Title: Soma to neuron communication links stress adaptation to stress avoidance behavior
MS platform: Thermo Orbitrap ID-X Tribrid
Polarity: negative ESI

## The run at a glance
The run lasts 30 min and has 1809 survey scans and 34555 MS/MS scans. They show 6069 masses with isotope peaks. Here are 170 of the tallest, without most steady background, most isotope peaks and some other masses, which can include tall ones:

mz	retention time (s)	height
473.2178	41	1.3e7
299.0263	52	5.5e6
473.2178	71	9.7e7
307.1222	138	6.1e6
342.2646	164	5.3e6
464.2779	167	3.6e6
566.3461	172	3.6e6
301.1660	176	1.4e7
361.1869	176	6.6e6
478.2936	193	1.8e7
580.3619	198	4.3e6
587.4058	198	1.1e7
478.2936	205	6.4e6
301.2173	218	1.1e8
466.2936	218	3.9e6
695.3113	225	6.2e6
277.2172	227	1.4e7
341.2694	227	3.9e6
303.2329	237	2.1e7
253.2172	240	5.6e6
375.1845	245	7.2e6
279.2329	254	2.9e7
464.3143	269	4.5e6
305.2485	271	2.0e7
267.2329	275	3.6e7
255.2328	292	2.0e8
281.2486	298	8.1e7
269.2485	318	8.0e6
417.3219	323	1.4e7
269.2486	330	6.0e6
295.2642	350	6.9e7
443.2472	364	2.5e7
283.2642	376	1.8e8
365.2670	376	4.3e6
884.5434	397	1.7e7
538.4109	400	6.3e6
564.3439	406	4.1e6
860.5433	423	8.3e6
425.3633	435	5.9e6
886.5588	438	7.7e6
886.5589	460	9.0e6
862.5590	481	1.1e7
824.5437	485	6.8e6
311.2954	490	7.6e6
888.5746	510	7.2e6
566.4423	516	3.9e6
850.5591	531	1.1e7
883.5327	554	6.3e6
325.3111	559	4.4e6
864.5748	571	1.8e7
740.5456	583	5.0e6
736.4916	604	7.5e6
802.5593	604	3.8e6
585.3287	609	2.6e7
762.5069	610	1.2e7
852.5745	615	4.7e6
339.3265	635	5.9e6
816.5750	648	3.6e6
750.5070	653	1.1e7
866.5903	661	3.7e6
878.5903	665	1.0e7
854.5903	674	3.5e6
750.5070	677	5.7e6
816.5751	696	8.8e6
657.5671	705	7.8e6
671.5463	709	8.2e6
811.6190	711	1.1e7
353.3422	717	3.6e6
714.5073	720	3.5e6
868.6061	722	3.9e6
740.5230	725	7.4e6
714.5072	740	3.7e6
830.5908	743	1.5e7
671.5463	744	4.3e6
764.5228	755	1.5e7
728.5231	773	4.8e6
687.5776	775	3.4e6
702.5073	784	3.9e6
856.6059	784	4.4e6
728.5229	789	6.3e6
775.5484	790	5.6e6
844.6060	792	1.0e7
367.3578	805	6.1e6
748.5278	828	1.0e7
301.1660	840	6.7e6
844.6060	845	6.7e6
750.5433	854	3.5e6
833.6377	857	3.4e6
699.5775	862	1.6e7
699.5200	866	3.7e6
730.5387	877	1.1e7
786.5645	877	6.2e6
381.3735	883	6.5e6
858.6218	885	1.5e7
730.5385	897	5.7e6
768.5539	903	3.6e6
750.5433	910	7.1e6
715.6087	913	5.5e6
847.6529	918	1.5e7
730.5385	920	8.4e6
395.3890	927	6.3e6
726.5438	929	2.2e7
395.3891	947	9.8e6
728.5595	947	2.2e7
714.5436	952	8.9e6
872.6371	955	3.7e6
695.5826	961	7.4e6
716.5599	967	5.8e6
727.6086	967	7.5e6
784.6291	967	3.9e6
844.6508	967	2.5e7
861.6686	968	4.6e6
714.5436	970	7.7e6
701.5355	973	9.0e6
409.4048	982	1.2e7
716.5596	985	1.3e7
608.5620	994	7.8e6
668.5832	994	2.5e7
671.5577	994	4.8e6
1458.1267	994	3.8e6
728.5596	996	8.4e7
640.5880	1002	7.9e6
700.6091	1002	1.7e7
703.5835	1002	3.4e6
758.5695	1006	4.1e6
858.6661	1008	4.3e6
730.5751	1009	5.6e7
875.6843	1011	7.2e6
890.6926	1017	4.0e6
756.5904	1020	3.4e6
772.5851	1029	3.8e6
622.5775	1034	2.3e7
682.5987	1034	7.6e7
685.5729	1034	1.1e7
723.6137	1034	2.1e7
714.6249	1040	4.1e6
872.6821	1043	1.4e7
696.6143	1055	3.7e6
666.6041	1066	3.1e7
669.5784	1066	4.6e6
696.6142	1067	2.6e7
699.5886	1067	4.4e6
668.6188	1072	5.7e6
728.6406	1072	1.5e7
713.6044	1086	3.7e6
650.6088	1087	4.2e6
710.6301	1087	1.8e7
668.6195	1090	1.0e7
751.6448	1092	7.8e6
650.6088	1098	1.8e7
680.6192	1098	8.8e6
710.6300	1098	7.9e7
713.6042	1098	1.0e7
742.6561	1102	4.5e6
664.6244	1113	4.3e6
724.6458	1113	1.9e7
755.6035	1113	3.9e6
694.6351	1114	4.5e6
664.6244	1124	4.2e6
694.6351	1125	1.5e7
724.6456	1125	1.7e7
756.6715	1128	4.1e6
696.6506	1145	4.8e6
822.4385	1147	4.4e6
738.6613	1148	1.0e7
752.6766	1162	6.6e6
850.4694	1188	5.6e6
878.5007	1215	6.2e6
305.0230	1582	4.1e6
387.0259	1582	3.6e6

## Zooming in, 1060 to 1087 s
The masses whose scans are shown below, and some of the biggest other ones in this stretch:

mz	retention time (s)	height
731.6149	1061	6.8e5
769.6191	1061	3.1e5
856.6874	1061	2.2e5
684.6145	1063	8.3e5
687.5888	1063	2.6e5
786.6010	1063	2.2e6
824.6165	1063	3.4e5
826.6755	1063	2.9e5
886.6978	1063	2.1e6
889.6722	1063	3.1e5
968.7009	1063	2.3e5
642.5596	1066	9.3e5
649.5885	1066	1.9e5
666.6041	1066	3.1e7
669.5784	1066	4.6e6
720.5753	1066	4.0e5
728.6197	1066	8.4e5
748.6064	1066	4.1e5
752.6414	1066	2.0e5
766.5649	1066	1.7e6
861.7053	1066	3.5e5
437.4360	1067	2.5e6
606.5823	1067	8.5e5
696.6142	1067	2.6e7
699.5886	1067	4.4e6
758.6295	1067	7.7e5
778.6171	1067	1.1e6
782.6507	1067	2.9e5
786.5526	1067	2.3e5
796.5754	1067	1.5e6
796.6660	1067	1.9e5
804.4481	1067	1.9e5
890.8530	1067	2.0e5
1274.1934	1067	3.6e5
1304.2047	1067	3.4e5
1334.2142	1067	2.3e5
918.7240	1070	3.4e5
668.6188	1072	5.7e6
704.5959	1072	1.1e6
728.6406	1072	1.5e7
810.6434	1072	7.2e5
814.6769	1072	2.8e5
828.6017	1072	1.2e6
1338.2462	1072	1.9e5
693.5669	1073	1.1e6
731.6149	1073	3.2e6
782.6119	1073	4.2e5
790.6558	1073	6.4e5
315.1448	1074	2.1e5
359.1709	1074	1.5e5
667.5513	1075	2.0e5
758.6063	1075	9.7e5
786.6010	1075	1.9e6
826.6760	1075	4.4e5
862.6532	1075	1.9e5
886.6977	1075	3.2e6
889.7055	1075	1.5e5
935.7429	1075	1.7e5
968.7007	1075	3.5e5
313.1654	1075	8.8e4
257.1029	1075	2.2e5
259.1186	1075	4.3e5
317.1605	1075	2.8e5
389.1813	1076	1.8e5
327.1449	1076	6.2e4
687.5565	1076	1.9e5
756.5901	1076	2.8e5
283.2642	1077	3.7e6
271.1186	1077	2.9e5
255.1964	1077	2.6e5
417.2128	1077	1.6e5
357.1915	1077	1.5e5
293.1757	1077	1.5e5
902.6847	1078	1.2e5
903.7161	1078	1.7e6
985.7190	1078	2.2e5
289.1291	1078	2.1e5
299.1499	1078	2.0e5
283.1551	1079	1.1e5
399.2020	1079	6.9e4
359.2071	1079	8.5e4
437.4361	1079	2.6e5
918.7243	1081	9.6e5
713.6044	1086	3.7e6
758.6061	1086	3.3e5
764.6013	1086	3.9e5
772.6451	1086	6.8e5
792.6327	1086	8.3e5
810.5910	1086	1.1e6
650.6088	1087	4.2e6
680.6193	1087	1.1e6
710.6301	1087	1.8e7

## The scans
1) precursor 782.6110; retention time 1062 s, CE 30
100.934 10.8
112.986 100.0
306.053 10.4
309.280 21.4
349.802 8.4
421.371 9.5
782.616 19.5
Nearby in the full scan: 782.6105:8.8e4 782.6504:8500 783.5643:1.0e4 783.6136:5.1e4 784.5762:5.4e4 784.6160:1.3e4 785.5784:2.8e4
The ion is C43H83F3NO7-. Estimated probability 0.93. Likely class: Sphingolipids. Another ion of the same compound would help confirm this.
Peak assignments: 782.616: C43H83F3NO7- (precursor) | 421.371: C24H50FO4- | 309.280: C20H37O2- | 112.986: C2F3O2-

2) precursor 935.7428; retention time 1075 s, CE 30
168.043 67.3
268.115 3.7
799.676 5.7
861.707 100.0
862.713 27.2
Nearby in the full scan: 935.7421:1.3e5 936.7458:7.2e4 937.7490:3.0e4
Best ion formula, uncertain: C51H104N2O10P-. Estimated probability 0.71.
Peak assignments: 861.707: C48H98N2O8P- | 168.043: C4H11NO4P-

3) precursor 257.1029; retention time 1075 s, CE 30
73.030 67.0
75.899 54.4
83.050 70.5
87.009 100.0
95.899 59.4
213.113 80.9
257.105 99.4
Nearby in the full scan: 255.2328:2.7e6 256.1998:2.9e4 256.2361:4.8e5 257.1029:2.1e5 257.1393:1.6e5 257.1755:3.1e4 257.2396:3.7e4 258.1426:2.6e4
Best ion formula, uncertain: C12H17O6-. Estimated probability 0.84. The spectrum may be mixed.
Peak assignments: 257.105: C12H17O6- (precursor) | 213.113: C11H17O4- | 87.009: C3H3O3- | 83.050: C5H7O- | 73.030: C3H5O2-

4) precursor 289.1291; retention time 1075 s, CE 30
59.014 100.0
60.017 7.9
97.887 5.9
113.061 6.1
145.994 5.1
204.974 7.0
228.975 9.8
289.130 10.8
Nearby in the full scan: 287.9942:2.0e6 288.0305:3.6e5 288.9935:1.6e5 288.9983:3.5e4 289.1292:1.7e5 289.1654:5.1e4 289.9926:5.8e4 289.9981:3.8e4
Best ion formula, uncertain: C13H21O7-. A better scan would help confirm this. Estimated probability 0.79. The spectrum may be mixed.
Peak assignments: 289.130: C13H21O7- (precursor) | 113.061: C6H9O2- | 59.014: C2H3O2-

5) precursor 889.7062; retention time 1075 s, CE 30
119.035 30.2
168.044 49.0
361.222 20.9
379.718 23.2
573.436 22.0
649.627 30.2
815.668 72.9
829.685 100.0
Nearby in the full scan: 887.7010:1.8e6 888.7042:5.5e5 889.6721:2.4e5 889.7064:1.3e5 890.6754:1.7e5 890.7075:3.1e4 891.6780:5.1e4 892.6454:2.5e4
Losses from the precursor: C2H4O2 to 829.685. The spectrum may be mixed.

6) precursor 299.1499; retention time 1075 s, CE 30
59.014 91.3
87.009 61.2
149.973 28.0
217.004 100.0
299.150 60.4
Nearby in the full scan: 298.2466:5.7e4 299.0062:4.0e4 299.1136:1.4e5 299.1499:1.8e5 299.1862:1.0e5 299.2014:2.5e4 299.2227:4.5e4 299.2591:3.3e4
Best ion formula, uncertain: C15H23O6-. Another ion of the same compound would help confirm this. Estimated probability 0.76. The spectrum may be mixed.
Peak assignments: 299.150: C15H23O6- (precursor) | 87.009: C3H3O3- | 59.014: C2H3O2-

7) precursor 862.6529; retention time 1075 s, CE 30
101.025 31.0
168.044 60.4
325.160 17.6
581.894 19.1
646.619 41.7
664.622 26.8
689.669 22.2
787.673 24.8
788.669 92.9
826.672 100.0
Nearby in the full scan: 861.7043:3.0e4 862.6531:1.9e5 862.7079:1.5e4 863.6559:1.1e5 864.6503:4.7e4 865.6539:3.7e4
The ion is C47H93NO10P-. A better scan would help confirm this.

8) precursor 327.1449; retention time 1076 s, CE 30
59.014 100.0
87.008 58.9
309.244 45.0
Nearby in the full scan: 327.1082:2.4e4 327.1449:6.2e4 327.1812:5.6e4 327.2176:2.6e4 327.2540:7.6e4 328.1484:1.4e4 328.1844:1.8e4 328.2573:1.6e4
Best ion formula, uncertain: C16H23O7-. A better scan would help confirm this. Estimated probability 0.77. The spectrum may be mixed.
Peak assignments: 87.008: C3H3O3- | 59.014: C2H3O2-

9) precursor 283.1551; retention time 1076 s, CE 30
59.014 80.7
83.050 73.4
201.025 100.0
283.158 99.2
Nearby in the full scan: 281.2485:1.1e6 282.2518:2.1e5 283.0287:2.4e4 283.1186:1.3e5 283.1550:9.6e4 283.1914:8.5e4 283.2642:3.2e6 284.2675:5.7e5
The ion is C15H23O5-. A better scan would help confirm this. Estimated probability 0.91. The spectrum may be mixed.
Peak assignments: 283.158: C15H23O5- (precursor) | 83.050: C5H7O- | 59.014: C2H3O2-

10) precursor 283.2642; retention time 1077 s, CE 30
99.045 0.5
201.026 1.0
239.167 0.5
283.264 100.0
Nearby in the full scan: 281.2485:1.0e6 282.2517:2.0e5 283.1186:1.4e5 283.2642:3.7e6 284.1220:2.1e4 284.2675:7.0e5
Best ion formula, uncertain: C18H35O2-. A better scan would help confirm this.

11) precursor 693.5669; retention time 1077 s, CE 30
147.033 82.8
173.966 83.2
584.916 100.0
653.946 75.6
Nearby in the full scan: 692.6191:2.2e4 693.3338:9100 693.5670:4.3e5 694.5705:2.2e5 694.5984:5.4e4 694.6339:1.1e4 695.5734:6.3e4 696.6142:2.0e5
Likely inorganic or metal-containing ion. Estimated probability 0.65.

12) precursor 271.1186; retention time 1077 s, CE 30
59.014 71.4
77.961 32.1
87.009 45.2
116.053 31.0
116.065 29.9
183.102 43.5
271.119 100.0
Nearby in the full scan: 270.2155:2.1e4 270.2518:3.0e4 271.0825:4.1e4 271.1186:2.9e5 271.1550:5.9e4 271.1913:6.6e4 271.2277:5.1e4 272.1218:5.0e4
Best ion formula, uncertain: C13H19O6-. A better scan would help confirm this. Estimated probability 0.86.
Peak assignments: 271.119: C13H19O6- (precursor) | 183.102: C10H15O3- | 87.009: C3H3O3- | 59.014: C2H3O2-

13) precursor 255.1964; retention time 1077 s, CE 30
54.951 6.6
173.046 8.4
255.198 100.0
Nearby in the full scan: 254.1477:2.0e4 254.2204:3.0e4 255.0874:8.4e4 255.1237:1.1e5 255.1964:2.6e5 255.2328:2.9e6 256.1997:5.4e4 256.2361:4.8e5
Best ion formula, uncertain: C15H27O3-. A better scan would help confirm this. The spectrum may be mixed.

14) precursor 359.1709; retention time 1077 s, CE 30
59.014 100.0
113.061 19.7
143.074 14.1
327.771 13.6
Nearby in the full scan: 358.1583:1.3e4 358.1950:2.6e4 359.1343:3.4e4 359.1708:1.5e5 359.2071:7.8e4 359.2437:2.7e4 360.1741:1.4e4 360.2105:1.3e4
Best ion formula, uncertain: C17H27O8-. Estimated probability 0.65.
Peak assignments: 113.061: C6H9O2- | 59.014: C2H3O2-

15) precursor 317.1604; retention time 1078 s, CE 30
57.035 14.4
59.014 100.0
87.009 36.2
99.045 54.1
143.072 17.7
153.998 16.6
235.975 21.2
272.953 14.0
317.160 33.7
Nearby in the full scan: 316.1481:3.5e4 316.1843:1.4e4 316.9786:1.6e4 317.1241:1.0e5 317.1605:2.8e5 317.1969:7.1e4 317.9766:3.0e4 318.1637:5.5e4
Best ion formula, uncertain: C15H25O7-. Estimated probability 0.84.
Peak assignments: 317.160: C15H25O7- (precursor) | 143.072: C7H11O3- | 99.045: C5H7O2- | 87.009: C3H3O3- | 59.014: C2H3O2- | 57.035: C3H5O-

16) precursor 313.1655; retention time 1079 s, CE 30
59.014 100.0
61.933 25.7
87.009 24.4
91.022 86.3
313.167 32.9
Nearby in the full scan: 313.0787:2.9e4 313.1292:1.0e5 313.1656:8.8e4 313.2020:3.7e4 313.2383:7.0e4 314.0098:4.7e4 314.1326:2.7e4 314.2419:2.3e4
Best ion formula, uncertain: C16H25O6-. A better scan would help confirm this. Estimated probability 0.79. The spectrum may be mixed.
Peak assignments: 313.167: C16H25O6- (precursor) | 87.009: C3H3O3- | 59.014: C2H3O2-

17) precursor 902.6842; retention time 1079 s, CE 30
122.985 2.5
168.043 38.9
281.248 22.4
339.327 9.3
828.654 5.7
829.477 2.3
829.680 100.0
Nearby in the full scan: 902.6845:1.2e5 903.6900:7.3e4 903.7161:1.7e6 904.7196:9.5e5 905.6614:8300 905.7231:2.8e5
The ion is C50H97NO10P-.

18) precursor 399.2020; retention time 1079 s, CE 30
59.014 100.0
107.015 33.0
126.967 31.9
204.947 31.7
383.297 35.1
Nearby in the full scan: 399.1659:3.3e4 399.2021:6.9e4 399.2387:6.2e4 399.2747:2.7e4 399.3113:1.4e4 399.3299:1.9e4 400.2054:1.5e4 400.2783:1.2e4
The ion is C20H31O8-. Estimated probability 0.94.
Peak assignments: 59.014: C2H3O2-

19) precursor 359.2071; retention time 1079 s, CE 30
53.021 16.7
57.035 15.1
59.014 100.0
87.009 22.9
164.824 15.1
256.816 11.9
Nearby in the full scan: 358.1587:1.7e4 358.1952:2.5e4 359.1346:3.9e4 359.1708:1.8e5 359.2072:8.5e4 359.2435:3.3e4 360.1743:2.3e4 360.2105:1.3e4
The ion is C18H31O7-. Estimated probability 0.98.
Peak assignments: 87.009: C3H3O3- | 59.014: C2H3O2- | 57.035: C3H5O-

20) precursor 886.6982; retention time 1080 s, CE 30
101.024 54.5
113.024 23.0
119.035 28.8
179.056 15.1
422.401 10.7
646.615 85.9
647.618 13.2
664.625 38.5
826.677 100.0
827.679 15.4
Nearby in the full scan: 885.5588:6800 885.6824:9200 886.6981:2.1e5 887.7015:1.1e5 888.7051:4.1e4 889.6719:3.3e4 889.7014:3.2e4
Likely formula C48H93NO9 ([M+CH3COO]-, ion C50H96NO11-). Estimated probability 0.97. Likely class: Sphingolipids.
Peak assignments: 826.677: C48H92NO9- | 664.625: C42H82NO4- | 646.615: C42H80NO3- | 422.401: C27H52NO2- | 179.056: C6H11O6- | 119.035: C4H7O4- | 113.024: C5H5O3- | 101.024: C4H5O3-

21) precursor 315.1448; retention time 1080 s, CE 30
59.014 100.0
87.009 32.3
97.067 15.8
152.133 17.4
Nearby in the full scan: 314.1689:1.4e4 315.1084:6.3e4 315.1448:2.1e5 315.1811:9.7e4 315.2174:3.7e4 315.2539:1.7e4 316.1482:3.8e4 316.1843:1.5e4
Best ion formula, uncertain: C15H23O7-. Estimated probability 0.85. The spectrum may be mixed.
Peak assignments: 97.067: C6H9O- | 87.009: C3H3O3- | 59.014: C2H3O2-

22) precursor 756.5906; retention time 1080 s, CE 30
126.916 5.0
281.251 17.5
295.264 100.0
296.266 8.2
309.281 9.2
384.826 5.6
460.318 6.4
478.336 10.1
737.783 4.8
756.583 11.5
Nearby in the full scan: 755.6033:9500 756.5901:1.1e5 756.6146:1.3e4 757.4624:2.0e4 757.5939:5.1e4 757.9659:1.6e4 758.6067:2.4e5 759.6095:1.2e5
Likely the lipid PE O-38:2 (C43H84NO7P, [M-H]-). A better scan would help confirm this. Estimated probability 0.83.
Peak assignments: 756.583: C43H83NO7P- (precursor) | 295.264: C19H35O2-

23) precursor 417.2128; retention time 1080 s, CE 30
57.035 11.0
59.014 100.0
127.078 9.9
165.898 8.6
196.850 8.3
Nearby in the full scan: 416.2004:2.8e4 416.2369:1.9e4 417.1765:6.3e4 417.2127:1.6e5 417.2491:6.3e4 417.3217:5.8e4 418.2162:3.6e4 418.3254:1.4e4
The ion is C20H33O9-. A better scan would help confirm this. Estimated probability 0.95. The spectrum may be mixed.
Peak assignments: 59.014: C2H3O2- | 57.035: C3H5O-

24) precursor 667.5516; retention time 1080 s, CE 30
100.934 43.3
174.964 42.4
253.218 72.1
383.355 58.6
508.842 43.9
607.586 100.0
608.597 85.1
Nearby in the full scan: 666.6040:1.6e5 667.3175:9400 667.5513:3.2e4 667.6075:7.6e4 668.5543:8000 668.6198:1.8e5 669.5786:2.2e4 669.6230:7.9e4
Best ion formula, uncertain: C40H75O7-. Some main peaks are unassigned, so the spectrum may be mixed. The spectrum may be mixed.

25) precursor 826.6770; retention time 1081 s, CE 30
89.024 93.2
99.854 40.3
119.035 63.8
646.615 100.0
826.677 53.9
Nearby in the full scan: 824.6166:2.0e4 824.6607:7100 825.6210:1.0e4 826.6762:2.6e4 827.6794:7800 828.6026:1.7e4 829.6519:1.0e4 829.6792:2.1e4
Elutes with scan 20, and the two masses fit one molecule, C48H93NO9, as [M+CH3COO]- there and [M-H]- here. So this ion is probably C48H92NO9-.
Peak assignments: 826.677: C48H92NO9- (precursor) | 646.615: C42H80NO3- | 119.035: C4H7O4- | 89.024: C3H5O3-

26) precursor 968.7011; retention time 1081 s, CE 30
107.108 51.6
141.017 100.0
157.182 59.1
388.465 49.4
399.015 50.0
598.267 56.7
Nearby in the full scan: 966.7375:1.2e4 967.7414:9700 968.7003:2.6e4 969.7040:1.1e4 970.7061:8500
Best ion formula, uncertain: C52H99NNaO13-. Another ion of the same compound would help confirm this.

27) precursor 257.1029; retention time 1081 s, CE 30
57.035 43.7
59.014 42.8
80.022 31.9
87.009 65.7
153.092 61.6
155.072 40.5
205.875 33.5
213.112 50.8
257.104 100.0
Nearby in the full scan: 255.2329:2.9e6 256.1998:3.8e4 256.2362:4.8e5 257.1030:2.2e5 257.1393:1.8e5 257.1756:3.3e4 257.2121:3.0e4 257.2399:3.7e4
The ion is C12H17O6-. Estimated probability 0.99.
Peak assignments: 257.104: C12H17O6- (precursor) | 155.072: C8H11O3- | 153.092: C9H13O2- | 87.009: C3H3O3- | 59.014: C2H3O2- | 57.035: C3H5O-

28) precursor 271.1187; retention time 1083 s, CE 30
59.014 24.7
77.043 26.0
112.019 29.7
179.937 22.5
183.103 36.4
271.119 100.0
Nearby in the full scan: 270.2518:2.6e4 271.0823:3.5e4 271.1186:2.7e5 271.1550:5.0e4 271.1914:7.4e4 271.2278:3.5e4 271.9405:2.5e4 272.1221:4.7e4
Best ion formula, uncertain: C13H19O6-. A better scan would help confirm this.

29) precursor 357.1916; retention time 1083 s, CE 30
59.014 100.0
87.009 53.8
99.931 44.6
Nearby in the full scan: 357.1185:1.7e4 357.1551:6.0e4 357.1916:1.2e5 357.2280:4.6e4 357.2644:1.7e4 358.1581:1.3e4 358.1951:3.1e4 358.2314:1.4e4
The ion is C18H29O7-. Estimated probability 0.91.
Peak assignments: 87.009: C3H3O3- | 59.014: C2H3O2-

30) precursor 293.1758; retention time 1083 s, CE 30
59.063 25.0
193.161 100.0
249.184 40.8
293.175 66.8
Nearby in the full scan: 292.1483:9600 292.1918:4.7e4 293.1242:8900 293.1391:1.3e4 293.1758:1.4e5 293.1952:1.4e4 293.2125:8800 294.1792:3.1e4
The ion is C17H25O4-. A better scan would help confirm this.

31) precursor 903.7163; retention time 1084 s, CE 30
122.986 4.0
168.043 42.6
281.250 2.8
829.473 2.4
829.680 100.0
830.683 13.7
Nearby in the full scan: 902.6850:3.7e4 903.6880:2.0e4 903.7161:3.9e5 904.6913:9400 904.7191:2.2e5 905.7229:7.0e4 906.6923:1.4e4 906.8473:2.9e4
A weak lead: SM 43:1;O3, C48H97N2O7P, [M+CH3COO]-. Estimated probability 0.68.
Peak assignments: 829.680: C47H94N2O7P- | 168.043: C4H11NO4P-

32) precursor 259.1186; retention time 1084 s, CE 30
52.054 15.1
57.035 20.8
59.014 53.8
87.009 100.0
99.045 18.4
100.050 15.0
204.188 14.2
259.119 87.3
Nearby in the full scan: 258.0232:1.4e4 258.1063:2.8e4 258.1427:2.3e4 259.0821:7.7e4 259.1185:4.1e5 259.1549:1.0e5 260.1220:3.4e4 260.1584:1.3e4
The ion is C12H19O6-. Estimated probability 0.99.
Peak assignments: 259.119: C12H19O6- (precursor) | 99.045: C5H7O2- | 87.009: C3H3O3- | 59.014: C2H3O2- | 57.035: C3H5O-

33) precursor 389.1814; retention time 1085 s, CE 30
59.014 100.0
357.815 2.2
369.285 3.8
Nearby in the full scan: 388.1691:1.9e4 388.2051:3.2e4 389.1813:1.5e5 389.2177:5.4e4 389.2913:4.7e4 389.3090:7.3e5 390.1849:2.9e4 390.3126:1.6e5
Best ion formula, uncertain: C18H29O9-. Estimated probability 0.87. The spectrum may be mixed.
Peak assignments: 59.014: C2H3O2-

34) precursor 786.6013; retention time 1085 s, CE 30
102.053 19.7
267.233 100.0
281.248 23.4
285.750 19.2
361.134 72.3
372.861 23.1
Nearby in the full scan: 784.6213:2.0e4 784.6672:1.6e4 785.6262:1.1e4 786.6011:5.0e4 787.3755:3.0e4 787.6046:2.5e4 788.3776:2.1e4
The ion is C44H85NO8P-. A better scan would help confirm this.

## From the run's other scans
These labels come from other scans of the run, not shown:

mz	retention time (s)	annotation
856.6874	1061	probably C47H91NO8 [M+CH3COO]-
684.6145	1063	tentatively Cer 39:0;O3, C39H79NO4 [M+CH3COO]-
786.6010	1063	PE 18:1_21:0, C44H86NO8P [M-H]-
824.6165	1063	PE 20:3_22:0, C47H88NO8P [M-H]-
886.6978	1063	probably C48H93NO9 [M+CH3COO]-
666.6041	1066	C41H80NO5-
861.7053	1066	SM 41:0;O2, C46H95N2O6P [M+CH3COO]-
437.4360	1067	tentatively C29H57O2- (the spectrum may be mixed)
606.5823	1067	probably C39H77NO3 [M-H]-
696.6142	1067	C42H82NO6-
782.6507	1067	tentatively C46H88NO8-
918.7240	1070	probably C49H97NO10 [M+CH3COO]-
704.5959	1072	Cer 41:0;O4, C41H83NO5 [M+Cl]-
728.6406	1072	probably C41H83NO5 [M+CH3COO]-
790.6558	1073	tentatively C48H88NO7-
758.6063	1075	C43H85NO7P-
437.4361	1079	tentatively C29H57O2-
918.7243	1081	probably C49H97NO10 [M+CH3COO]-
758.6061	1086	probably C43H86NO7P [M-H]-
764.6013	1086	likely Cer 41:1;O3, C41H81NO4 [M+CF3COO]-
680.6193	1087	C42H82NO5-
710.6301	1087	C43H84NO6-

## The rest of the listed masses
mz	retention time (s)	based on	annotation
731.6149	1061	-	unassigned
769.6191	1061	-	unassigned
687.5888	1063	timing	probably [M+NO3]- of the molecule that gives 684.6145 (tentatively Cer 39:0;O3)
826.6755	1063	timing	probably [M-H]- of the molecule that gives 886.6978 (C48H93NO9)
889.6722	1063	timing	probably [M+NO3]- of the molecule that gives 886.6978 (C48H93NO9)
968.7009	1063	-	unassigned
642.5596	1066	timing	probably [M+Cl]- of the molecule that gives 606.5823 (C39H77NO3)
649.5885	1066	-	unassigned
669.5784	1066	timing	probably [M+NO3]- of the molecule that gives 606.5823 (C39H77NO3)
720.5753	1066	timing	probably [M+CF3COO]- of the molecule that gives 606.5823 (C39H77NO3)
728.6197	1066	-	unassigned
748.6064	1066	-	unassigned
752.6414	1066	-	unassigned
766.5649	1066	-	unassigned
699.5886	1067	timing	probably [M+NO3]- of the molecule that gives 696.6142 (C40H79NO4)
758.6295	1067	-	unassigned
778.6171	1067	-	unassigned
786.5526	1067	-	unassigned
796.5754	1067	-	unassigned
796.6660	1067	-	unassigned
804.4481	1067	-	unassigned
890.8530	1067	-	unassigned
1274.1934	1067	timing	probably [2M-H]- of the molecule that gives 696.6142 (C40H79NO4)
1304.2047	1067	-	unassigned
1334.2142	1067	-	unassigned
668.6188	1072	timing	probably [M-H]- of the molecule that gives 704.5959 (Cer 41:0;O4)
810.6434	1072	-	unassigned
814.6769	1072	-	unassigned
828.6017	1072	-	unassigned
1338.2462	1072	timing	probably [2M-H]- of the molecule that gives 704.5959 (Cer 41:0;O4)
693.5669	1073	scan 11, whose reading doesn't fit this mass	unassigned
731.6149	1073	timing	probably [M+NO3]- of the molecule that gives 704.5959 (Cer 41:0;O4)
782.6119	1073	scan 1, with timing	probably [M+CF3COO]- of the molecule that gives 704.5959 (Cer 41:0;O4)
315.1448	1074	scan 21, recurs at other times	tentatively C15H23O7- (the spectrum may be mixed) (perhaps background, or a peak's tail)
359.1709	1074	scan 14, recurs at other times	tentatively C17H27O8- (perhaps background, or a peak's tail)
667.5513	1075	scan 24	tentatively C40H75O7- (the spectrum may be mixed)
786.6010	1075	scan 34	probably C44H85NO8P-
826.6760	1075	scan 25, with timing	probably [M-H]- of the molecule that gives 886.6977 (C48H93NO9)
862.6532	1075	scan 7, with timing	probably C47H93NO10P-, though it may just be [M+Cl]- of the molecule that gives 886.6977 (C48H93NO9)
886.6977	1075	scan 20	probably C48H93NO9 [M+CH3COO]-
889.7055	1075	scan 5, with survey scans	probably an isotope peak of 886.6977
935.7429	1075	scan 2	tentatively C51H104N2O10P-
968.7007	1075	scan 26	tentatively C52H99NNaO13-
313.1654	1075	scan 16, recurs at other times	tentatively C16H25O6- (the spectrum may be mixed) (perhaps background, or a peak's tail)
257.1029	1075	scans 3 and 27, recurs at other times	tentatively C12H17O6- (the spectrum may be mixed) (perhaps background, or a peak's tail)
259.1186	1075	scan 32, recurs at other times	C12H19O6- (perhaps background, or a peak's tail)
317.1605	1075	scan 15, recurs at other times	tentatively C15H25O7- (perhaps background, or a peak's tail)
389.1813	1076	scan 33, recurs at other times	tentatively C18H29O9- (the spectrum may be mixed) (perhaps background, or a peak's tail)
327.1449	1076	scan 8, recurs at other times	tentatively C16H23O7- (the spectrum may be mixed) (perhaps background, or a peak's tail)
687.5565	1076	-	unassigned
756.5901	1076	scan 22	likely PE O-38:2, C43H84NO7P [M-H]-
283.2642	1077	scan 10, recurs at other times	tentatively C18H35O2- (perhaps background, or a peak's tail)
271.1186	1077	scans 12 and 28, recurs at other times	tentatively C13H19O6- (perhaps background, or a peak's tail)
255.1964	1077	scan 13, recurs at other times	tentatively C15H27O3- (the spectrum may be mixed) (perhaps background, or a peak's tail)
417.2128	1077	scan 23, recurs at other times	probably C20H33O9- (the spectrum may be mixed) (perhaps background, or a peak's tail)
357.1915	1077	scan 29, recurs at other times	C18H29O7- (perhaps background, or a peak's tail)
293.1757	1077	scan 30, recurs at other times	probably C17H25O4- (perhaps background, or a peak's tail)
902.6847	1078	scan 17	probably C50H97NO10P-
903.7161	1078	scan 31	tentatively SM 43:1;O3, C48H97N2O7P [M+CH3COO]-
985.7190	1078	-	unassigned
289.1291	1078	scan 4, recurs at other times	tentatively C13H21O7- (the spectrum may be mixed) (perhaps background, or a peak's tail)
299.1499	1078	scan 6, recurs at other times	tentatively C15H23O6- (the spectrum may be mixed) (perhaps background, or a peak's tail)
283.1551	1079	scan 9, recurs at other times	probably C15H23O5- (the spectrum may be mixed) (perhaps background, or a peak's tail)
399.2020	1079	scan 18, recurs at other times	C20H31O8- (perhaps background, or a peak's tail)
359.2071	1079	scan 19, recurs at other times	C18H31O7- (perhaps background, or a peak's tail)
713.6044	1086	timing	probably [M+NO3]- of the molecule that gives 764.6013 (likely Cer 41:1;O3)
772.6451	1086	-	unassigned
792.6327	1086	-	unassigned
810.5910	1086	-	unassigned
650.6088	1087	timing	probably [M-H]- of the molecule that gives 764.6013 (likely Cer 41:1;O3)

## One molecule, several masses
- At 1063 s, 2 masses probably come from one molecule, tentatively Cer 39:0;O3 (C39H79NO4): 684.6145 [M+CH3COO]- and 687.5888 [M+NO3]-.
- At 1063 s, 3 masses probably come from one molecule, C48H93NO9: 886.6978 [M+CH3COO]-, 826.6755 [M-H]- and 889.6722 [M+NO3]-.
- At 1067 s, 4 masses probably come from one molecule, C39H77NO3: 606.5823 [M-H]-, 642.5596 [M+Cl]-, 669.5784 [M+NO3]- and 720.5753 [M+CF3COO]-.
- At 1067 s, 3 masses probably come from one molecule, C40H79NO4: 696.6142 [M+CH3COO]-, 699.5886 [M+NO3]- and 1274.1934 [2M-H]-.
- At 1072 s, 5 masses probably come from one molecule, Cer 41:0;O4 (C41H83NO5): 704.5959 [M+Cl]-, 668.6188 [M-H]-, 731.6149 [M+NO3]-, 782.6119 [M+CF3COO]- and 1338.2462 [2M-H]-.
- At 1075 s, 2 masses probably come from one molecule, C48H93NO9: 886.6977 [M+CH3COO]- and 826.6760 [M-H]-.
- At 1086 s, 3 masses probably come from one molecule, likely Cer 41:1;O3 (C41H81NO4): 764.6013 [M+CF3COO]-, 650.6088 [M-H]- and 713.6044 [M+NO3]-.